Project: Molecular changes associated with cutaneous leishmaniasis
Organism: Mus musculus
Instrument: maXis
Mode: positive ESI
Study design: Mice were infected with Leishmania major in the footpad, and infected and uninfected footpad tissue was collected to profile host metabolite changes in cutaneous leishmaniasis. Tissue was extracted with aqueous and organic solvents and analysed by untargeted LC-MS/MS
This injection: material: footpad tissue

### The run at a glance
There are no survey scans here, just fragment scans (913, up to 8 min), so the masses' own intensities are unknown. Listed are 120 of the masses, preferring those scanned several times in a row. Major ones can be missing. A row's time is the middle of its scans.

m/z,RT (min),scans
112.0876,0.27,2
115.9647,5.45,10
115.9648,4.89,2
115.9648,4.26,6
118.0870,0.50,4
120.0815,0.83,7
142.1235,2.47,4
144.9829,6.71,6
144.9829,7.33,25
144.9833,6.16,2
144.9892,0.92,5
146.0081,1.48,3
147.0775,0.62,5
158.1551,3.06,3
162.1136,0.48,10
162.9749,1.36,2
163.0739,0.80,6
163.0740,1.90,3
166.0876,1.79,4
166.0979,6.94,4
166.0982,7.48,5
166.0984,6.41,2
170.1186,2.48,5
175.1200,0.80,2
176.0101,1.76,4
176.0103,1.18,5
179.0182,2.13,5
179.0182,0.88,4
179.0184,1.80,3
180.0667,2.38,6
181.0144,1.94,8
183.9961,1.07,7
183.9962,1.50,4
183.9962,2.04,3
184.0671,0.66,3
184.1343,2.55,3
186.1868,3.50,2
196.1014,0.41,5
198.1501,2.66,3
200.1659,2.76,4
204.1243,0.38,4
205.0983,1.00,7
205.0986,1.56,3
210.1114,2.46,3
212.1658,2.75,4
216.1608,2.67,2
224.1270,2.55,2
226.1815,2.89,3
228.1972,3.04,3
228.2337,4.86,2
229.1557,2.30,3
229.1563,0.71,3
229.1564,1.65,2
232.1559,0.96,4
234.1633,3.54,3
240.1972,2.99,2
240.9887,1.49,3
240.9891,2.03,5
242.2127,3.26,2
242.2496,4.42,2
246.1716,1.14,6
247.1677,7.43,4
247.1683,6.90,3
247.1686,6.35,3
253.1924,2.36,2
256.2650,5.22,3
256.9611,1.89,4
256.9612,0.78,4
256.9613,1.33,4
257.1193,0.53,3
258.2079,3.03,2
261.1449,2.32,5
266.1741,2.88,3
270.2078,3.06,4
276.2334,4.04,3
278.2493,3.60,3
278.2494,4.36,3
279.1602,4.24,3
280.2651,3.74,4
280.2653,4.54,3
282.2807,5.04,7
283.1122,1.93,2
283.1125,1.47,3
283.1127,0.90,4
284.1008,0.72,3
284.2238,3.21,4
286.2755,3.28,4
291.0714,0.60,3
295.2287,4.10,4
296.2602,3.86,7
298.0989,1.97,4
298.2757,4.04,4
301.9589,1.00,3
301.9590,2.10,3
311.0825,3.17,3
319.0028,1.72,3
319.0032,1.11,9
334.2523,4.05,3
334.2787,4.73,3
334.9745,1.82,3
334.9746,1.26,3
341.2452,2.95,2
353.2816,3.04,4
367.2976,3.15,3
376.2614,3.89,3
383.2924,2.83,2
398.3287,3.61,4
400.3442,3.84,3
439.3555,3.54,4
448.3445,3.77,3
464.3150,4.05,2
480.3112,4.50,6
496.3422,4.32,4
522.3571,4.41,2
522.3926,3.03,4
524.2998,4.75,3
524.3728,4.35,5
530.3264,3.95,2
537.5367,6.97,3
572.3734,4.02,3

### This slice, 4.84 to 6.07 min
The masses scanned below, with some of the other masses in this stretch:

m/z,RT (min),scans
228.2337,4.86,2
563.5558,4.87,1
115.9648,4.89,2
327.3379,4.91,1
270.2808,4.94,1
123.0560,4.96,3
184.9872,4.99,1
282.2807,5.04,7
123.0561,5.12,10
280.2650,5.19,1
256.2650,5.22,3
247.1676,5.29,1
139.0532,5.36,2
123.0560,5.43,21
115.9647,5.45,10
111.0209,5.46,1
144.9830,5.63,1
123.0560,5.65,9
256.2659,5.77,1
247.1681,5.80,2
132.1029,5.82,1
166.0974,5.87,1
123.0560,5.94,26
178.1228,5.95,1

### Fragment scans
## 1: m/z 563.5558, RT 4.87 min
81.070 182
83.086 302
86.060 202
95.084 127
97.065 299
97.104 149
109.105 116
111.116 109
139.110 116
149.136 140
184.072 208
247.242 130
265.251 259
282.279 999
Composition C36H71N2O2+; not identified further. A better scan would help confirm this. Estimated probability 0.97.
Fragment ions:
  282.279 C18H36NO+
  265.251 C18H33O+
  247.242 C18H31+
  139.110 C9H15O+
  111.116 C8H15+
  97.065 C6H9O+
  86.060 C4H8NO+
  83.086 C6H11+
  81.070 C6H9+

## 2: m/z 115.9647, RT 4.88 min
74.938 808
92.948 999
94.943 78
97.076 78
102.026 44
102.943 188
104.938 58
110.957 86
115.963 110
Likely inorganic or metal-containing ion. Estimated probability 0.80.

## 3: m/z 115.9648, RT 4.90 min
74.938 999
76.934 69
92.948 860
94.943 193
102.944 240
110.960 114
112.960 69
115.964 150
Likely inorganic or metal-containing ion. Estimated probability 0.80.

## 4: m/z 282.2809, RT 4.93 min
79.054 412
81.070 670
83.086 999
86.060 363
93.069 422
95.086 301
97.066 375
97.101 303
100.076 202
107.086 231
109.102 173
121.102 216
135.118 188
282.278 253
[M+H]+ of C18H35NO. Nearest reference: FA 18:1 amide; the fit is partial. Belongs to fatty acid amide.
Fragment ions:
  282.278 C18H36NO+ (precursor)
  135.118 C10H15+
  121.102 C9H13+
  109.102 C8H13+
  107.086 C8H11+
  100.076 C5H10NO+
  97.101 C7H13+
  97.066 C6H9O+
  95.086 C7H11+
  93.069 C7H9+
  86.060 C4H8NO+
  83.086 C6H11+
  81.070 C6H9+
  79.054 C6H7+

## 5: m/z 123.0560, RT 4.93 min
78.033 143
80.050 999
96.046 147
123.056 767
[M+H]+ of C6H6N2O, probably Nicotinamide, NC(=O)c1cccnc1. Estimated probability 0.90. Likely class: Pyridines and derivatives.
Possible structures for C6H6N2O [M+H]+ (probability):
  Nicotinamide, NC(=O)c1cccnc1, p=90%
  other, p=10%
Fragment ions:
  123.056 C6H7N2O+ (precursor)
  80.050 C5H6N+ loss of HNCO
  78.033 C5H4N+ loss of CH3NO

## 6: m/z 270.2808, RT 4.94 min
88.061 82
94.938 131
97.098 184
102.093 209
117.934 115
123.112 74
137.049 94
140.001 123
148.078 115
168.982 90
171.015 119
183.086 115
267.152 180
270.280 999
Tentative composition C17H36NO+.

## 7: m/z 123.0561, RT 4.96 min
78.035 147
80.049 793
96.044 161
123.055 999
Best structure, with high confidence: Nicotinamide, NC(=O)c1cccnc1 (C6H6N2O, [M+H]+). Estimated probability 0.90. Likely class: Pyridines and derivatives.
Possible structures for C6H6N2O [M+H]+ (probability):
  Nicotinamide, NC(=O)c1cccnc1, p=90%
  other, p=10%
Fragment ions:
  123.055 C6H7N2O+ (precursor)
  96.044 C5H6NO+ loss of HCN
  80.049 C5H6N+ loss of HNCO
  78.035 C5H4N+ loss of CH3NO

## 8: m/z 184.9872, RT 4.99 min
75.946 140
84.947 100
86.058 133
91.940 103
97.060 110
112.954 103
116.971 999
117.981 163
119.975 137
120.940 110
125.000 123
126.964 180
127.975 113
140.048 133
Likely inorganic or metal-containing ion. A better scan would help confirm this. Estimated probability 0.75.

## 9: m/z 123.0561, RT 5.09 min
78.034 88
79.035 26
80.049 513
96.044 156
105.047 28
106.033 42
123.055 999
Best structure, with high confidence: Nicotinamide, NC(=O)c1cccnc1 (C6H6N2O, [M+H]+). Estimated probability 0.90. Likely class: Pyridines and derivatives.
Possible structures for C6H6N2O [M+H]+ (probability):
  Nicotinamide, NC(=O)c1cccnc1, p=90%
  other, p=10%
Fragment ions:
  123.055 C6H7N2O+ (precursor)
  105.047 C6H5N2+ loss of H2O
  96.044 C5H6NO+ loss of HCN
  80.049 C5H6N+ loss of HNCO
  78.034 C5H4N+ loss of CH3NO

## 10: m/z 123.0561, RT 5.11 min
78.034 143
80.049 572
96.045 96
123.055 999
Best structure, with high confidence: Nicotinamide, NC(=O)c1cccnc1 (C6H6N2O, [M+H]+). Estimated probability 0.91. Likely class: Pyridines and derivatives.
Possible structures for C6H6N2O [M+H]+ (probability):
  Nicotinamide, NC(=O)c1cccnc1, p=91%
  other, p=9%
Fragment ions:
  123.055 C6H7N2O+ (precursor)
  96.045 C5H6NO+ loss of HCN
  80.049 C5H6N+ loss of HNCO
  78.034 C5H4N+ loss of CH3NO

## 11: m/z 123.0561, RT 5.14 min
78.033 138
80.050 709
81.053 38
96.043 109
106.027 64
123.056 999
Best structure, with high confidence: Nicotinamide, NC(=O)c1cccnc1 (C6H6N2O, [M+H]+). Estimated probability 0.91. Likely class: Pyridines and derivatives.
Possible structures for C6H6N2O [M+H]+ (probability):
  Nicotinamide, NC(=O)c1cccnc1, p=91%
  other, p=9%
Fragment ions:
  123.056 C6H7N2O+ (precursor)
  96.043 C5H6NO+ loss of HCN
  80.050 C5H6N+ loss of HNCO
  78.033 C5H4N+ loss of CH3NO

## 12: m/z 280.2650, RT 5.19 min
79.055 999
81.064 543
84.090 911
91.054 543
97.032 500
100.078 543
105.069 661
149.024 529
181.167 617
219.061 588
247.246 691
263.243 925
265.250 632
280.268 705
Small ions: 79.055 C6H7+.

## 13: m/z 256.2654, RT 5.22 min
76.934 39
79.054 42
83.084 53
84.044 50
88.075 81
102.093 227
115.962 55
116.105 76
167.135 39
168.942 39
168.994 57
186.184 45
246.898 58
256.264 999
Likely formula C16H33NO ([M+H]+, ion C16H34NO+).

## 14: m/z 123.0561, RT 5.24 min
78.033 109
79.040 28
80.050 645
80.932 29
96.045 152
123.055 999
Best structure, with high confidence: Nicotinamide, NC(=O)c1cccnc1 (C6H6N2O, [M+H]+). Estimated probability 0.90. Likely class: Pyridines and derivatives.
Possible structures for C6H6N2O [M+H]+ (probability):
  Nicotinamide, NC(=O)c1cccnc1, p=90%
  other, p=10%
Fragment ions:
  123.055 C6H7N2O+ (precursor)
  96.045 C5H6NO+ loss of HCN
  80.050 C5H6N+ loss of HNCO
  78.033 C5H4N+ loss of CH3NO

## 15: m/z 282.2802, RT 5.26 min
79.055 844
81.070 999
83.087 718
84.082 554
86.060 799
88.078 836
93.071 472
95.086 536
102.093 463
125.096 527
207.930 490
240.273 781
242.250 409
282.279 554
Tentative composition C18H36NO+. Much of the strong signal is not assigned to this ion.

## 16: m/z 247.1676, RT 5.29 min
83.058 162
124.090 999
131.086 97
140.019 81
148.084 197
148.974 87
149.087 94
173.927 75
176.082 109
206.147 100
The ion at 124.090 would be the monomer if this is a proton-bound dimer. Tentative formulas, best first: C11H23N2O4+, score 0.10.

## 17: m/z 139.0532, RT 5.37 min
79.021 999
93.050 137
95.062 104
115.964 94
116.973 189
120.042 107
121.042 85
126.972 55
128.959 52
Tentative formulas, best first: C3H11N2O2S+, score 0.46. Neutral losses: CO2 to 95.062. Small ions: 95.062 C5H7N2+.

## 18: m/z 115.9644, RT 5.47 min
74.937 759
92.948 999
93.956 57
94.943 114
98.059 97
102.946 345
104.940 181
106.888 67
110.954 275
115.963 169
Likely inorganic or metal-containing ion. Estimated probability 0.80.

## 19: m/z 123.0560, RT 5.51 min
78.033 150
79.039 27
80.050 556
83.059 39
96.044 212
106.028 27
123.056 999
[M+H]+ of C6H6N2O, probably Nicotinamide, NC(=O)c1cccnc1. Estimated probability 0.89. Likely class: Pyridines and derivatives.
Possible structures for C6H6N2O [M+H]+ (probability):
  Nicotinamide, NC(=O)c1cccnc1, p=89%
  other, p=11%
Fragment ions:
  123.056 C6H7N2O+ (precursor)
  106.028 C6H4NO+ loss of NH3
  96.044 C5H6NO+ loss of HCN
  80.050 C5H6N+ loss of HNCO
  78.033 C5H4N+ loss of CH3NO

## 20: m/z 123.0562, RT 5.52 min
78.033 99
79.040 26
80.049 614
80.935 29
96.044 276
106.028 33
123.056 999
Best structure, with high confidence: Nicotinamide, NC(=O)c1cccnc1 (C6H6N2O, [M+H]+). Estimated probability 0.90. Likely class: Pyridines and derivatives.
Possible structures for C6H6N2O [M+H]+ (probability):
  Nicotinamide, NC(=O)c1cccnc1, p=90%
  other, p=10%
Fragment ions:
  123.056 C6H7N2O+ (precursor)
  106.028 C6H4NO+ loss of NH3
  96.044 C5H6NO+ loss of HCN
  80.049 C5H6N+ loss of HNCO
  78.033 C5H4N+ loss of CH3NO

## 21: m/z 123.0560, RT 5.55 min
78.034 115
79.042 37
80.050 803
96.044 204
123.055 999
Best structure, with high confidence: Nicotinamide, NC(=O)c1cccnc1 (C6H6N2O, [M+H]+). Estimated probability 0.90. Likely class: Pyridines and derivatives.
Possible structures for C6H6N2O [M+H]+ (probability):
  Nicotinamide, NC(=O)c1cccnc1, p=90%
  other, p=10%
Fragment ions:
  123.055 C6H7N2O+ (precursor)
  96.044 C5H6NO+ loss of HCN
  80.050 C5H6N+ loss of HNCO
  78.034 C5H4N+ loss of CH3NO

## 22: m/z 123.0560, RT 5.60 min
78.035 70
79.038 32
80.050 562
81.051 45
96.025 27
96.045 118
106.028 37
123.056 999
Best structure, with high confidence: Nicotinamide, NC(=O)c1cccnc1 (C6H6N2O, [M+H]+). Estimated probability 0.90. Likely class: Pyridines and derivatives.
Possible structures for C6H6N2O [M+H]+ (probability):
  Nicotinamide, NC(=O)c1cccnc1, p=90%
  other, p=10%
Fragment ions:
  123.056 C6H7N2O+ (precursor)
  106.028 C6H4NO+ loss of NH3
  96.045 C5H6NO+ loss of HCN
  80.050 C5H6N+ loss of HNCO
  78.035 C5H4N+ loss of CH3NO

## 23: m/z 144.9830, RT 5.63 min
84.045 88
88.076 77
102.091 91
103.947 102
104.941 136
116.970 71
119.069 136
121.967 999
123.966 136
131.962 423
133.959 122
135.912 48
Likely inorganic or metal-containing ion. A better scan would help confirm this. Estimated probability 0.72.

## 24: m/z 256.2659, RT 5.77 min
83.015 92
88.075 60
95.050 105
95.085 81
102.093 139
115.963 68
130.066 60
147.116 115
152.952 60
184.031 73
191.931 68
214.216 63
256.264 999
Tentative composition C16H34NO+. A better scan would help confirm this.

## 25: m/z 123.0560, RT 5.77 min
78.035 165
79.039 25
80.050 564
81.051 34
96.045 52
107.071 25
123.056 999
Best structure, with high confidence: Nicotinamide, NC(=O)c1cccnc1 (C6H6N2O, [M+H]+). Estimated probability 0.90. Likely class: Pyridines and derivatives.
Possible structures for C6H6N2O [M+H]+ (probability):
  Nicotinamide, NC(=O)c1cccnc1, p=90%
  other, p=10%
Fragment ions:
  123.056 C6H7N2O+ (precursor)
  96.045 C5H6NO+ loss of HCN
  80.050 C5H6N+ loss of HNCO
  78.035 C5H4N+ loss of CH3NO

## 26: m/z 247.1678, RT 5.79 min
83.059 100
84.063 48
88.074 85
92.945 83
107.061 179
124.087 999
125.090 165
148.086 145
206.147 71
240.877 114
Tentative composition C12H19N6+. Estimated probability 0.74.
Fragment ions:
  148.086 C8H10N3+ loss of C4H9N3
  124.087 C6H10N3+
  107.061 C6H7N2+
  83.059 C4H7N2+

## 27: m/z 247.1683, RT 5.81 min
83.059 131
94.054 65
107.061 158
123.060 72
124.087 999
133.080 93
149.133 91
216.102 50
Composition C12H19N6+; not identified further. Estimated probability 0.99.
Fragment ions:
  124.087 C6H10N3+
  107.061 C6H7N2+

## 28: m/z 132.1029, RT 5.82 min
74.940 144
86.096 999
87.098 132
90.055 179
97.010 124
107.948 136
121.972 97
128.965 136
Likely formula C6H13NO2 ([M+H]+, ion C6H14NO2+). Estimated probability 0.93. Likely class: Carboxylic acids and derivatives. A better scan would help confirm this.
Possible structures for C6H13NO2 [M+H]+ (probability):
  Leucine, CC(C)CC(N)C(=O)O, p=47%
  Isoleucine, CCC(C)C(N)C(=O)O, p=6%
  other, p=47%
Fragment ions:
  90.055 C3H8NO2+ loss of C3H6
  86.096 C5H12N+ loss of CH2O2

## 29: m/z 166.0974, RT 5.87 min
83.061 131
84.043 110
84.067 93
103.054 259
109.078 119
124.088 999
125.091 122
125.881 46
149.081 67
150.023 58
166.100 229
Tentative composition C8H12N3O+. A better scan would help confirm this.

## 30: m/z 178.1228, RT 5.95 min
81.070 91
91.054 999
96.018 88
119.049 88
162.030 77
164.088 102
Tentative composition C11H16NO+. Estimated probability 0.78.
Possible structures for C11H16NO [M]+ (probability):
  trimethyl(phenacyl)azanium, C[N+](C)(C)CC(=O)c1ccccc1, p=11%
  (2-formylphenyl)methyl-trimethylazanium, C[N+](C)(C)Cc1ccccc1C=O, p=7%
  other, p=82%
Fragment ions:
  119.049 C8H7O+ loss of C3H9N
  91.054 C7H7+ loss of C4H9NO
  81.070 C6H9+ loss of C5H7NO

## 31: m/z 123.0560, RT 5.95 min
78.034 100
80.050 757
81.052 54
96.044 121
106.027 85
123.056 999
Best structure, with high confidence: Nicotinamide, NC(=O)c1cccnc1 (C6H6N2O, [M+H]+). Estimated probability 0.91. Likely class: Pyridines and derivatives.
Possible structures for C6H6N2O [M+H]+ (probability):
  Nicotinamide, NC(=O)c1cccnc1, p=91%
  other, p=9%
Fragment ions:
  123.056 C6H7N2O+ (precursor)
  106.027 C6H4NO+ loss of NH3
  96.044 C5H6NO+ loss of HCN
  80.050 C5H6N+ loss of HNCO
  78.034 C5H4N+ loss of CH3NO

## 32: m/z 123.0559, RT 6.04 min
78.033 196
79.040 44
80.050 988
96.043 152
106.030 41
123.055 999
[M+H]+ of C6H6N2O, probably Nicotinamide, NC(=O)c1cccnc1. Estimated probability 0.90. Likely class: Pyridines and derivatives.
Possible structures for C6H6N2O [M+H]+ (probability):
  Nicotinamide, NC(=O)c1cccnc1, p=90%
  other, p=10%
Fragment ions:
  123.055 C6H7N2O+ (precursor)
  106.030 C6H4NO+ loss of NH3
  96.043 C5H6NO+ loss of HCN
  80.050 C5H6N+ loss of HNCO
  78.033 C5H4N+ loss of CH3NO

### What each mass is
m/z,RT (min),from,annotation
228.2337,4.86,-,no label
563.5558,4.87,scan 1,probably C36H71N2O2+
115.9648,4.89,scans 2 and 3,probably an inorganic or metal-containing ion
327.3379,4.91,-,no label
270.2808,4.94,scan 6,tentatively C17H36NO+
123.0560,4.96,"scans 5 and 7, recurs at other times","likely Nicotinamide, C6H6N2O [M+H]+ (perhaps background, or a peak's tail)"
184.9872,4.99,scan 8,probably an inorganic or metal-containing ion
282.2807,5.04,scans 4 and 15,"tentatively FA 18:1 amide or an isomer, C18H35NO [M+H]+, usually a lab contaminant"
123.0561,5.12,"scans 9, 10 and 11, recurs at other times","Nicotinamide, C6H6N2O [M+H]+ (perhaps background, or a peak's tail)"
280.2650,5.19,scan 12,no label
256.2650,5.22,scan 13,probably C16H33NO [M+H]+
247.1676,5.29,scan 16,no label
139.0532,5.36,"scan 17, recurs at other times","no label (perhaps background, or a peak's tail)"
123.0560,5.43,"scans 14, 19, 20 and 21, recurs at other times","Nicotinamide, C6H6N2O [M+H]+ (perhaps background, or a peak's tail)"
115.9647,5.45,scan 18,probably an inorganic or metal-containing ion
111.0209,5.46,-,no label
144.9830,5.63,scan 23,probably an inorganic or metal-containing ion
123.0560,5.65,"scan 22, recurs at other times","Nicotinamide, C6H6N2O [M+H]+ (perhaps background, or a peak's tail)"
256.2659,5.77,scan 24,tentatively C16H34NO+
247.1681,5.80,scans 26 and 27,tentatively C12H19N6+
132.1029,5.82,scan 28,probably C6H13NO2 [M+H]+
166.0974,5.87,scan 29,tentatively C8H12N3O+
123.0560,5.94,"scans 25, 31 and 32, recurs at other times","Nicotinamide, C6H6N2O [M+H]+ (perhaps background, or a peak's tail)"
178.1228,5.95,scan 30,tentatively C11H16NO+